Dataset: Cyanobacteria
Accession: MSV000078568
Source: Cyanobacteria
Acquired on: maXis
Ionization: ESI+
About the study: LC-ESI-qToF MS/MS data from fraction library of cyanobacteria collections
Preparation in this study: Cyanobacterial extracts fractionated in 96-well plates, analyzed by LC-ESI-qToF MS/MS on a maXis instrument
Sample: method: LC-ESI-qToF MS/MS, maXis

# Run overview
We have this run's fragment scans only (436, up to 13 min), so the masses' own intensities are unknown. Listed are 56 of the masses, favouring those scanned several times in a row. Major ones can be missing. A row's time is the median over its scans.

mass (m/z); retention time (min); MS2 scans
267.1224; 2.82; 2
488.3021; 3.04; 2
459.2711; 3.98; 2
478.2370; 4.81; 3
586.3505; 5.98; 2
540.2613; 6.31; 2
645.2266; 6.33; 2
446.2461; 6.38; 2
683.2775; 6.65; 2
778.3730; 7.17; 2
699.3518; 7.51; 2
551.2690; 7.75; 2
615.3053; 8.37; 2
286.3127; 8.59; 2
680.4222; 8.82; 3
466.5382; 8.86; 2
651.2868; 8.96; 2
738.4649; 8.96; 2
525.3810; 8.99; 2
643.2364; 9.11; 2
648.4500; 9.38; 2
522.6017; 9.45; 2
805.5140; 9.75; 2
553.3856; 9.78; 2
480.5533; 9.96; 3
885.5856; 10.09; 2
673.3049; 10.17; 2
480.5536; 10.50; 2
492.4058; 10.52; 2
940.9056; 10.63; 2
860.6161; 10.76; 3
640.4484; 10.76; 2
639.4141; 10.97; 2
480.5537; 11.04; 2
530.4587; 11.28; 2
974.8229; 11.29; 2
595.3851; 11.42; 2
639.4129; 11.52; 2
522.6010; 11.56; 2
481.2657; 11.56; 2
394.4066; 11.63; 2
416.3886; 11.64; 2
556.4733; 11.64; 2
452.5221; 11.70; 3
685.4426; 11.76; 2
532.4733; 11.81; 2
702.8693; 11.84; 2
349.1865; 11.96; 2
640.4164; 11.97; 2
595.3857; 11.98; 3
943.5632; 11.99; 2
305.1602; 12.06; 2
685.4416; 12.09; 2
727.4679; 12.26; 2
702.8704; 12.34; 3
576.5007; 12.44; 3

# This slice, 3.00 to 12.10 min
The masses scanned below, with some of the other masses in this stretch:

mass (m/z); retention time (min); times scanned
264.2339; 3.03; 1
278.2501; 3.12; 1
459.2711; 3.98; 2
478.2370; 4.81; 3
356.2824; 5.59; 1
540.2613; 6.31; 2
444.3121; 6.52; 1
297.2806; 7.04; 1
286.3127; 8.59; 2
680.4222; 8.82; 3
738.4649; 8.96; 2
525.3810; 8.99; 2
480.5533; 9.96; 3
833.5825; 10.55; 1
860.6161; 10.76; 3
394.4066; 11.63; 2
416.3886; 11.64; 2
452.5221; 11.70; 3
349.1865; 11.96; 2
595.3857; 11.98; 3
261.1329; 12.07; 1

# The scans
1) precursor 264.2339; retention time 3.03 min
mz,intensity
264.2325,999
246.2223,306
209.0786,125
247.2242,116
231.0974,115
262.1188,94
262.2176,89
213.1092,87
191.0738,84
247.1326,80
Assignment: Tentative composition C17H30NO+.

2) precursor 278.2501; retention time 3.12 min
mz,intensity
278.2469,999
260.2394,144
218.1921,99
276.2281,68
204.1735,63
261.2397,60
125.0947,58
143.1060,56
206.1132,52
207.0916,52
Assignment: Tentative composition C18H32NO+.

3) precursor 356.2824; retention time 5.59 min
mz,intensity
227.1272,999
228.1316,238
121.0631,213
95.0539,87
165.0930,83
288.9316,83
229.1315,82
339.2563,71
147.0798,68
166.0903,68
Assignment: Tentative composition C20H38NO4+.
Peak assignments: 121.0631 C8H9O+; 147.0798 C10H11O+; 227.1272 C12H19O4+; 339.2563 C20H35O4+ (NH3 lost)

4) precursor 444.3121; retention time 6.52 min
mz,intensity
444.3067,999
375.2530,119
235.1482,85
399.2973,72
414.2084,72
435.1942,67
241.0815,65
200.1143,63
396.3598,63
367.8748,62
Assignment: Tentative composition C27H42NO4+. This ion alone may not settle the call.

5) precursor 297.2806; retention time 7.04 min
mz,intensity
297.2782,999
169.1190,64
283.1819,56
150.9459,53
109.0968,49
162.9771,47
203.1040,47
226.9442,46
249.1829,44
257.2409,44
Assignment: Tentative composition C19H37O2+. A better scan would help confirm this.

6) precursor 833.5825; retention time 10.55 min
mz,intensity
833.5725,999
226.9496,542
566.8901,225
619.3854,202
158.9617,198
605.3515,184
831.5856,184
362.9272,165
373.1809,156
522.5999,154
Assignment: Tentative composition C50H80NaO8+. What was isolated is the M+2 isotope of that ion.

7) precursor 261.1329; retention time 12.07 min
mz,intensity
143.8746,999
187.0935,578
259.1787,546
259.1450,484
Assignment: Tentative composition C12H21O6+.

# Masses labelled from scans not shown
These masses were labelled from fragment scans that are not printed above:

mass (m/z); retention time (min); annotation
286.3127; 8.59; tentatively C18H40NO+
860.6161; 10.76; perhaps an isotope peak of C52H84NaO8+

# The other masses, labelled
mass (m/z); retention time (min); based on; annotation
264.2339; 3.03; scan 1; tentatively C17H30NO+
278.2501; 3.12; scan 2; tentatively C18H32NO+
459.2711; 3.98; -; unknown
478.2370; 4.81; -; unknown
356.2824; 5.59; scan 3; tentatively C20H38NO4+
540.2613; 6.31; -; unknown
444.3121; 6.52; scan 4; tentatively C27H42NO4+
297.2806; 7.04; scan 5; tentatively C19H37O2+
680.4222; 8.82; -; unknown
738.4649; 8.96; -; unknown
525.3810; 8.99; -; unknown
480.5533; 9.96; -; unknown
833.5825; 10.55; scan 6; perhaps an isotope peak of C50H80NaO8+
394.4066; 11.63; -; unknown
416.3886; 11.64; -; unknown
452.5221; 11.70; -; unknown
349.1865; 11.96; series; probably a PEG-type polymer or detergent, one of a series 44.026 Da apart in neutral mass
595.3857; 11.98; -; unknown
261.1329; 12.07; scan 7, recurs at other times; tentatively C12H21O6+ (perhaps background, or a peak's tail)